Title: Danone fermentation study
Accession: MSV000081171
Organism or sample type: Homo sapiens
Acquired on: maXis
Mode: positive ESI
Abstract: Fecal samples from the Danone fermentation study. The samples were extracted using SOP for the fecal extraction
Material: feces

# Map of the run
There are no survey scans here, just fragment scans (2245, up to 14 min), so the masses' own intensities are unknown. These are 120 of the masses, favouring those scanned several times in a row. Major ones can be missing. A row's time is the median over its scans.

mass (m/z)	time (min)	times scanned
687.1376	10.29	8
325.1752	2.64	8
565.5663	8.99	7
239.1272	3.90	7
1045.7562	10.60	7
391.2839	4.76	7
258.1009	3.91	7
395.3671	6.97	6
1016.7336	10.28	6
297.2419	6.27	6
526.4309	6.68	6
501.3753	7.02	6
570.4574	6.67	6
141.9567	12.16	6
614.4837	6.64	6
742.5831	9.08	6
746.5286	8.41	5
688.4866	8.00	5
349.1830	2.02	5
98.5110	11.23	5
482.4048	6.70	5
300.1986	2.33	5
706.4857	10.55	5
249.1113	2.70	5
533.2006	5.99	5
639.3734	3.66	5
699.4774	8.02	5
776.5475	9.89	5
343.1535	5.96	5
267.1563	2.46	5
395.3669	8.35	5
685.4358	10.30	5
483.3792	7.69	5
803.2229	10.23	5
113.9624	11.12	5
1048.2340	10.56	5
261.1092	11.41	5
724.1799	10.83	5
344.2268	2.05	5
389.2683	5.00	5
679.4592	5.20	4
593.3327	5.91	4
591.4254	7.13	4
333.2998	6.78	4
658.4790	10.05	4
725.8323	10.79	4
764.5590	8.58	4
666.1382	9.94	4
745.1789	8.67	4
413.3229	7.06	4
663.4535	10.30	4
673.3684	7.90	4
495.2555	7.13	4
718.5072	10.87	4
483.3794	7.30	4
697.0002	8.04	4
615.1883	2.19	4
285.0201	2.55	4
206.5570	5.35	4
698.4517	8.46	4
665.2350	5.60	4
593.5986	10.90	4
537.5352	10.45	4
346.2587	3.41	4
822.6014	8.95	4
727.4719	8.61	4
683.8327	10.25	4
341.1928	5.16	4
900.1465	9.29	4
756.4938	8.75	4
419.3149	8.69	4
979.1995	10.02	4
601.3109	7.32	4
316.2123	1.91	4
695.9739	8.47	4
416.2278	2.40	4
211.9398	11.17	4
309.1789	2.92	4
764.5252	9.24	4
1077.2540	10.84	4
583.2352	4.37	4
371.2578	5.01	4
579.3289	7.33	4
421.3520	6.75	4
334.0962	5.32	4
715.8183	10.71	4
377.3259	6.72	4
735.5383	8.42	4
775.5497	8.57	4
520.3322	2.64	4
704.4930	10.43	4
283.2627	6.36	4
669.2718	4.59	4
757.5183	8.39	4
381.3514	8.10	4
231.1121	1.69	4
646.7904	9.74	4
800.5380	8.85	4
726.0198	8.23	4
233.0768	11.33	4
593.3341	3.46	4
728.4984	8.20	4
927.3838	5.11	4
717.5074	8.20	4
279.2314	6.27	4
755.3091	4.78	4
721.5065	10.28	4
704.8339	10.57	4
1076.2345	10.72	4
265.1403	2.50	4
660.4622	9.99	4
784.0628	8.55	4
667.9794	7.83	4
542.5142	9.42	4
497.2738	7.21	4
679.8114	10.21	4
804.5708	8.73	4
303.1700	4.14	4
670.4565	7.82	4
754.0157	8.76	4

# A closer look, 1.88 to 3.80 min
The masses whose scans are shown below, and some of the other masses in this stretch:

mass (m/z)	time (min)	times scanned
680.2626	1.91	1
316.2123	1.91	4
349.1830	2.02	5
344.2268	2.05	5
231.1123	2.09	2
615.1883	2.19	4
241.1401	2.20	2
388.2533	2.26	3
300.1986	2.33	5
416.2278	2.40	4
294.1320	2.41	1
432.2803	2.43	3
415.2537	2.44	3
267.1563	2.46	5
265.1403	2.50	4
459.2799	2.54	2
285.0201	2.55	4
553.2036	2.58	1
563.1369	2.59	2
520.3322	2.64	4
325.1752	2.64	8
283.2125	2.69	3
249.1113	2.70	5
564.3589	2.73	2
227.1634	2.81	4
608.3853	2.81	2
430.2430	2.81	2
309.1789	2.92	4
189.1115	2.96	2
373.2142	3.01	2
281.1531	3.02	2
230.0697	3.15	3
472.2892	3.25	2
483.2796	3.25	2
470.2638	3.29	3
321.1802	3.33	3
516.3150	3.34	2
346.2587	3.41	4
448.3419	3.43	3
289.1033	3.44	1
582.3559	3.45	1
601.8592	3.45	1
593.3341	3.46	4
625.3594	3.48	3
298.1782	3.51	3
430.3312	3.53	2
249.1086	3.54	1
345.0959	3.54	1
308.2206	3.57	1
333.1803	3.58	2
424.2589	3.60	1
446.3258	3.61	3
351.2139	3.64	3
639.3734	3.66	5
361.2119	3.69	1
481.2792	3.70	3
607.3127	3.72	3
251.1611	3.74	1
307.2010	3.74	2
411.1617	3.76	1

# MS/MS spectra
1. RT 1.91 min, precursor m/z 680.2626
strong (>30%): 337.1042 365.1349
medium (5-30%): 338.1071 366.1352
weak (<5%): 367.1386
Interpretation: Tentative formulas, best first: C35H42N3O9S+, score 0.10. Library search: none.

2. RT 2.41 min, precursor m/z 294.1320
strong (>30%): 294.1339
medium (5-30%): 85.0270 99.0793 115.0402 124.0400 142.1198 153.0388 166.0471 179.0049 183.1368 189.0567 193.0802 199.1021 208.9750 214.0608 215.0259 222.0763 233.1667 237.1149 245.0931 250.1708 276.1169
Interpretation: Best ion formula, uncertain: C15H20NO5+. This scan alone may not settle the call.

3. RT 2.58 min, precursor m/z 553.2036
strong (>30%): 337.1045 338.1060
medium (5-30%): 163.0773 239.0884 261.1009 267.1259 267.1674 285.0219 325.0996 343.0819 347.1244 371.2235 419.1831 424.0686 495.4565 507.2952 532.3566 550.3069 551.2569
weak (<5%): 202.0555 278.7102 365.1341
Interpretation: Best ion formula, uncertain: C28H34NaO10+. Confidence 0.86.
Peaks:
- 239.0884 C10H16NaO5+
- 285.0219 C11H9O9+
- 347.1244 C20H20NaO4+
- 365.1341 C20H22NaO5+
- 419.1831 C26H27O5+

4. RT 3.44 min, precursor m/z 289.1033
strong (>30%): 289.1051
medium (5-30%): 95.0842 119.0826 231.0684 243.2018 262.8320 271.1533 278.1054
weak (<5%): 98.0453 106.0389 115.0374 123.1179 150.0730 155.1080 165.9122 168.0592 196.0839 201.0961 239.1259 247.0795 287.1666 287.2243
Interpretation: Best ion formula, uncertain: C14H18NaO5+. This scan alone may not settle the call.

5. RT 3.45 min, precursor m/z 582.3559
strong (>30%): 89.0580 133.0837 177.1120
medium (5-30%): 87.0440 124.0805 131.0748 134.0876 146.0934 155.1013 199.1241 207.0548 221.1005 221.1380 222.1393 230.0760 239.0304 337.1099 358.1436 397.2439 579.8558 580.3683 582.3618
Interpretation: By mass alone: 87.0440 C4H7O2+. No formula scored well. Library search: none.

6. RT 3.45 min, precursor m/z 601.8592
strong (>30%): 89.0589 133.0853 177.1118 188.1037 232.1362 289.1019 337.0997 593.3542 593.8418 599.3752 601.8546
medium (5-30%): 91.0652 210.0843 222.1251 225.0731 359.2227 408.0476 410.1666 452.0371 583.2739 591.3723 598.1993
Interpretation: By mass alone: 133.0853 C6H13O3+, 89.0589 C4H9O2+. No formula scored well. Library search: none.

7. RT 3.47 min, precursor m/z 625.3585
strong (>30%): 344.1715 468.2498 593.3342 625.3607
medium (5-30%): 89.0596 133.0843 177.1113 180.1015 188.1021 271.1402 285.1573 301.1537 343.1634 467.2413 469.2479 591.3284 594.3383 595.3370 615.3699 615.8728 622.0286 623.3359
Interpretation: C34H49N4O7+; most likely C34H48N4O7 as [M+H]+. No structure assigned. This scan alone may not settle the call. Confidence 0.88.
Peaks:
- 180.1015 C10H14NO2+
- 188.1021 C7H14N3O3+
- 301.1537 C17H21N2O3+
- 343.1634 C19H23N2O4+
- 344.1715 C19H24N2O4+•
- 467.2413 C28H35O6+
- 468.2498 C31H34NO3+
- 591.3284 C34H45N3O6+•
- 625.3607 precursor

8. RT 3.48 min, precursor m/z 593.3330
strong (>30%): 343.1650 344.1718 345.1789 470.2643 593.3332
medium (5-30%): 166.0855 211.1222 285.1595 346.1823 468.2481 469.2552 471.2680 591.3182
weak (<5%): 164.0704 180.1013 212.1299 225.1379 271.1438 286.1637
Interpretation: C33H45N4O6+; most likely C33H44N4O6 as [M+H]+. No structure assigned. Confidence 0.85. Likely class: Tetrapyrroles and derivatives.
Candidates for C33H44N4O6 [M+H]+, with the chance of each:
- CCC1=C(C)C(=O)NC1CC1=NC(=Cc2[nH]c(CC3NC(=O)C(CC)C3C)c(C)c2CCC(=O)O)C(CCC(=O)O)=C1C (in silico) 0.12
- CCC=C(C)C(Cc1[nH]c(C=C2N=C(CC3NC(=O)C(C)=C3CC)C(C)=C2CCC(=O)O)c(CCC(=O)O)c1C)NC=O 0.04
- not listed 0.84
Peaks:
- 164.0704 C9H10NO2+
- 166.0855 C9H12NO2+
- 180.1013 C10H14NO2+
- 211.1222 C14H15N2+
- 225.1379 C15H17N2+
- 271.1438 C16H19N2O2+
- 285.1595 C17H21N2O2+
- 343.1650 C19H23N2O4+
- 344.1718 C19H24N2O4+•
- 345.1789 C19H25N2O4+
- 468.2481 C26H34N3O5+
- 470.2643 C26H36N3O5+
- 593.3332 precursor

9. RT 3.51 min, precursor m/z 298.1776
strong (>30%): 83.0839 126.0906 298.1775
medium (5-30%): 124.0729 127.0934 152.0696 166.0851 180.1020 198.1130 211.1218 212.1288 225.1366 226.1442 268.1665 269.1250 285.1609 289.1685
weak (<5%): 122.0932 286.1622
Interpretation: Best ion formula, uncertain: C17H25NNaO2+. This scan alone may not settle the call. Confidence 0.72.
Candidates for C17H25NO2 [M+Na]+, with the chance of each:
- Menthyl anthranilate, CC1CCC(C(C)C)C(OC(=O)c2ccccc2N)C1 0.13
- not listed 0.87
Peaks:
- 122.0932 C6H13NNa+
- 124.0729 C5H11NNaO+
- 126.0906 C7H12NO+
- 152.0696 C8H10NO2+
- 166.0851 C9H12NO2+
- 180.1020 C10H14NO2+
- 268.1665 C16H23NNaO+ (loss of CH2O)
- 298.1775 precursor

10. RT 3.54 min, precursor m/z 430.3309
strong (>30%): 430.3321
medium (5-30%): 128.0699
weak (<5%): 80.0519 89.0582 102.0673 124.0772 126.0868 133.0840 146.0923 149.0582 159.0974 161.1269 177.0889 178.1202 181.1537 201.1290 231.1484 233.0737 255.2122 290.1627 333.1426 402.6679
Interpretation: Best ion formula, uncertain: C27H44NO3+.

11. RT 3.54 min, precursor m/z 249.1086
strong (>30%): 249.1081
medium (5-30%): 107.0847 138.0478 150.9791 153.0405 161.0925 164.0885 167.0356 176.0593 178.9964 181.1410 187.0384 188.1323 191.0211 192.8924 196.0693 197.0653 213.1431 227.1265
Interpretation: Best ion formula, uncertain: C12H18NaO4+. This scan alone may not settle the call.

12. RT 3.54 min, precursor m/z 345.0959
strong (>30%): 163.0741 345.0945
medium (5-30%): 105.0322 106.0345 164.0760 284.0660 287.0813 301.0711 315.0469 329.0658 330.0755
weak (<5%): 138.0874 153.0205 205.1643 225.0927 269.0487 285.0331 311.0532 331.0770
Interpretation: C18H17O7+; most likely C18H16O7 as [M+H]+. No structure assigned. Confidence 0.81. Likely class: Flavonoids.
Candidates for C18H16O7 [M+H]+, with the chance of each:
- Cirsilineol, COc1cc(-c2cc(=O)c3c(O)c(OC)c(OC)cc3o2)ccc1O 0.08
- 5,7-Dihydroxy-8,2',6'-trimethoxyflavone, COc1cccc(OC)c1-c1cc(=O)c2c(O)cc(O)c(OC)c2o1 0.05
- not listed 0.87
Peaks:
- 105.0322 C7H5O+
- 163.0741 C10H11O2+
- 284.0660 C16H12O5+•
- 311.0532 C17H11O6+
- 345.0945 precursor

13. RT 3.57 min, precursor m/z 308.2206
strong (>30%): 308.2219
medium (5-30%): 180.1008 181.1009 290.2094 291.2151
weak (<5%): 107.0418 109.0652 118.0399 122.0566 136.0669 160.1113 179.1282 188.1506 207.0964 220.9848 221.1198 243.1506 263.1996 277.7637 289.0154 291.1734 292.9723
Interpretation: The ion is C18H30NO3+. This scan alone may not settle the call.

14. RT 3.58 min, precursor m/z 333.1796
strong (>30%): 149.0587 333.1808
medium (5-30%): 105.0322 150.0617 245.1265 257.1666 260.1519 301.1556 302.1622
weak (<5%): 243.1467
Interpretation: C18H25N2O4+; most likely C18H24N2O4 as [M+H]+. No structure assigned. This scan alone may not settle the call. Confidence 0.85.
Peaks:
- 105.0322 C7H5O+
- 149.0587 C9H9O2+
- 245.1265 C14H17N2O2+ (loss of C4H8O2)
- 333.1808 precursor

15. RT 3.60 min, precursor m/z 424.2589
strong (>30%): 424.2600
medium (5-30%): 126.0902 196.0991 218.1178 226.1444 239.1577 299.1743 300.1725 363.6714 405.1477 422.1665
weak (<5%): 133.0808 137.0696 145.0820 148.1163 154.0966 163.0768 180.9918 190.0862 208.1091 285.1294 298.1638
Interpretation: By mass alone: 154.0966 C7H12N3O+. No formula scored well. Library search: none.

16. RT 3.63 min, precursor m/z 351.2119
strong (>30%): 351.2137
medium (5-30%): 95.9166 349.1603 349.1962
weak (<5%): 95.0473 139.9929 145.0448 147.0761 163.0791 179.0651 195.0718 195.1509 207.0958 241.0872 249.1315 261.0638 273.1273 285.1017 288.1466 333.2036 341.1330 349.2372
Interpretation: Best ion formula, uncertain: C18H32NaO5+. This scan alone may not settle the call.

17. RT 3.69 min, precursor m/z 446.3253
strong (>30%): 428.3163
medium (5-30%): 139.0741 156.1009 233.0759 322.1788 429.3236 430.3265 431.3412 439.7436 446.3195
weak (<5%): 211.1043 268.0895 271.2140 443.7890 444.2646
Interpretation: The ion is C27H44NO4+.

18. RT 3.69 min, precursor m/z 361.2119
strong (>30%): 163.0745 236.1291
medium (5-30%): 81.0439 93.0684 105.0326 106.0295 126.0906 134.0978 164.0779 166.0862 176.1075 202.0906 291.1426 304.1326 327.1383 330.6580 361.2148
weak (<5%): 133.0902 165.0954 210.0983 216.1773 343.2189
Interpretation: C20H29N2O4+; most likely C20H28N2O4 as [M+H]+. No structure assigned. Confidence 0.87.
Peaks:
- 81.0439 C4H5N2+
- 105.0326 C7H5O+
- 126.0906 C7H12NO+
- 163.0745 C10H11O2+
- 166.0862 C9H12NO2+
- 361.2148 precursor

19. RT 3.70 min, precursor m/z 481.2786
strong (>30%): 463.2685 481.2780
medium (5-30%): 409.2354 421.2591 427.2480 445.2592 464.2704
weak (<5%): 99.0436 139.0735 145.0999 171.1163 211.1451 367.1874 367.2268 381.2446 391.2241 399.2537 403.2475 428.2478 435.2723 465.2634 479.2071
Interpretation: C26H41O8+; most likely C26H40O8 as [M+H]+. No structure assigned. Confidence 0.79.
Peaks:
- 99.0436 C5H7O2+
- 145.0999 C11H13+
- 171.1163 C13H15+
- 367.1874 C23H27O4+
- 367.2268 C24H31O3+
- 391.2241 C26H31O3+
- 403.2475 C24H35O5+ (loss of C2H6O3)
- 409.2354 C26H33O4+
- 427.2480 C26H35O5+ (loss of 3 H2O)
- 435.2723 C25H39O6+ (loss of CH2O2)
- 463.2685 C26H39O7+ (loss of H2O)
- 481.2780 precursor

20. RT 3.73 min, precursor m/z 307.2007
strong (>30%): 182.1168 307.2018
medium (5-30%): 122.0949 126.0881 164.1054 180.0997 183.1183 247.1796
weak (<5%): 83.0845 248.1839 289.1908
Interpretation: Best ion formula, uncertain: C17H27N2O3+. This scan alone may not settle the call. Confidence 0.84.
Peaks:
- 83.0845 C6H11+
- 164.1054 C10H14NO+
- 182.1168 C10H16NO2+
- 247.1796 C15H23N2O+ (loss of C2H4O2)
- 289.1908 C17H25N2O2+ (loss of H2O)
- 307.2018 precursor

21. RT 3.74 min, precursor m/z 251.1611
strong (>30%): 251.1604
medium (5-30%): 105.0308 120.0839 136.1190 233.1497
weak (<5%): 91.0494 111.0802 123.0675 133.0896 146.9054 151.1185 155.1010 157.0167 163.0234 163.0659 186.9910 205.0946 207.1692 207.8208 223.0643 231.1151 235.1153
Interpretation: Best ion formula, uncertain: C13H24NaO3+. This scan alone may not settle the call.

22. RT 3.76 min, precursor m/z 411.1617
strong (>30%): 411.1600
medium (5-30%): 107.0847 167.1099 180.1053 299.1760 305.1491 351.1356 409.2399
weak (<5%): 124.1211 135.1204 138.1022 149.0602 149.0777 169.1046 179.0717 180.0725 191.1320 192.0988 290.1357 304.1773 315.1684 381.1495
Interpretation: Best ion formula, uncertain: C18H28NaO9+. This scan alone may not settle the call.

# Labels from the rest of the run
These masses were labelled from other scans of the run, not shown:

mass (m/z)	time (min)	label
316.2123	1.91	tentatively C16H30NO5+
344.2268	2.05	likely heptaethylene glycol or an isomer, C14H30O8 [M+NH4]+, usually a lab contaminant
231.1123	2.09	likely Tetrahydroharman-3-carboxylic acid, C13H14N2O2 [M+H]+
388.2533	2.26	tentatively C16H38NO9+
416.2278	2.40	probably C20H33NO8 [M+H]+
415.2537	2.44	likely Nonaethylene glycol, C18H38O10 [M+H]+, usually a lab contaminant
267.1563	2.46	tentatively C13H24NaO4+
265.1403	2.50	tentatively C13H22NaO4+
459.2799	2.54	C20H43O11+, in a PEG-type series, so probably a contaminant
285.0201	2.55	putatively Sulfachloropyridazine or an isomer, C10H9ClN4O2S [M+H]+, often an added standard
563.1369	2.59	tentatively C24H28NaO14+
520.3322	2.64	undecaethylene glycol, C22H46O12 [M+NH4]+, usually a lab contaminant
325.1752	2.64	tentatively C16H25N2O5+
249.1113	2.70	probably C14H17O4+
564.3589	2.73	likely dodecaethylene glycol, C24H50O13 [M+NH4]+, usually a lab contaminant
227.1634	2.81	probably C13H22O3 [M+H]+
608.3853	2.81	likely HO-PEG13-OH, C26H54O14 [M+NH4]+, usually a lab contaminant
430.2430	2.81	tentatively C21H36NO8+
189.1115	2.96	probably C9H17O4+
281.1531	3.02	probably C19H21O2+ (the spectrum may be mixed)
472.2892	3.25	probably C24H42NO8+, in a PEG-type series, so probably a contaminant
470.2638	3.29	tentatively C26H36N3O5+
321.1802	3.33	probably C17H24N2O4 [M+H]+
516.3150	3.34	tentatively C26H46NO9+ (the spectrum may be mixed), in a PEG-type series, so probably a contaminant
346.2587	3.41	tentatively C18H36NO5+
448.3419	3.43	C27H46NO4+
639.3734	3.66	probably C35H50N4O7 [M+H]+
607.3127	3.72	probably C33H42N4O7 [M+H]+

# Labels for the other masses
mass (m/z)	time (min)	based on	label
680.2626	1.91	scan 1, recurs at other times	unassigned (perhaps background, or a peak's tail)
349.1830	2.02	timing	probably [M+Na]+ of the molecule that gives 344.2268 (likely heptaethylene glycol or an isomer), usually a lab contaminant
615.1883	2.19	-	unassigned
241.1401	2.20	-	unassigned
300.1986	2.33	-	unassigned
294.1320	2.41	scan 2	tentatively C15H20NO5+
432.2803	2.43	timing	probably [M+NH4]+ of the molecule that gives 415.2537 (likely Nonaethylene glycol), usually a lab contaminant
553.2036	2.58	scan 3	tentatively C28H34NaO10+
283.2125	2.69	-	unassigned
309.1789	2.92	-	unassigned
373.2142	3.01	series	probably a PEG-type polymer or detergent, in a series with steps of C2H4O
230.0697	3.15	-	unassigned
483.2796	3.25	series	probably a PEG-type polymer or detergent, in a series with steps of C2H4O
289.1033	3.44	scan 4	tentatively C14H18NaO5+
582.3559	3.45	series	probably a PEG-type polymer or detergent, in a series with steps of C2H4O
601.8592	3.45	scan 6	unassigned
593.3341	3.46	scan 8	probably C33H44N4O6 [M+H]+
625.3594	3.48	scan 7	probably C34H48N4O7 [M+H]+
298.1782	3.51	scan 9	tentatively C17H25NNaO2+
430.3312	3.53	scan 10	tentatively C27H44NO3+
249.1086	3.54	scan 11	tentatively C12H18NaO4+
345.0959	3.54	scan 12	probably C18H16O7 [M+H]+
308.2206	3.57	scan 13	probably C18H30NO3+
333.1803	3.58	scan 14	probably C18H24N2O4 [M+H]+
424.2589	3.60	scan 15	unassigned
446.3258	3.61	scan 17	probably C27H44NO4+
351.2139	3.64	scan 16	tentatively C18H32NaO5+
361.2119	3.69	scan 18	probably C20H28N2O4 [M+H]+
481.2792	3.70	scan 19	probably C26H40O8 [M+H]+
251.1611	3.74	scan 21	tentatively C13H24NaO3+
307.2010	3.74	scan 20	tentatively C17H27N2O3+
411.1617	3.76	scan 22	tentatively C18H28NaO9+

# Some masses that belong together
- At 2.05 min, 2 masses probably come from one molecule, likely heptaethylene glycol or an isomer (C14H30O8), usually a lab contaminant: 344.2268 [M+NH4]+ and 349.1830 [M+Na]+.
- At 2.44 min, 2 masses probably come from one molecule, likely Nonaethylene glycol (C18H38O10), usually a lab contaminant: 415.2537 [M+H]+ and 432.2803 [M+NH4]+.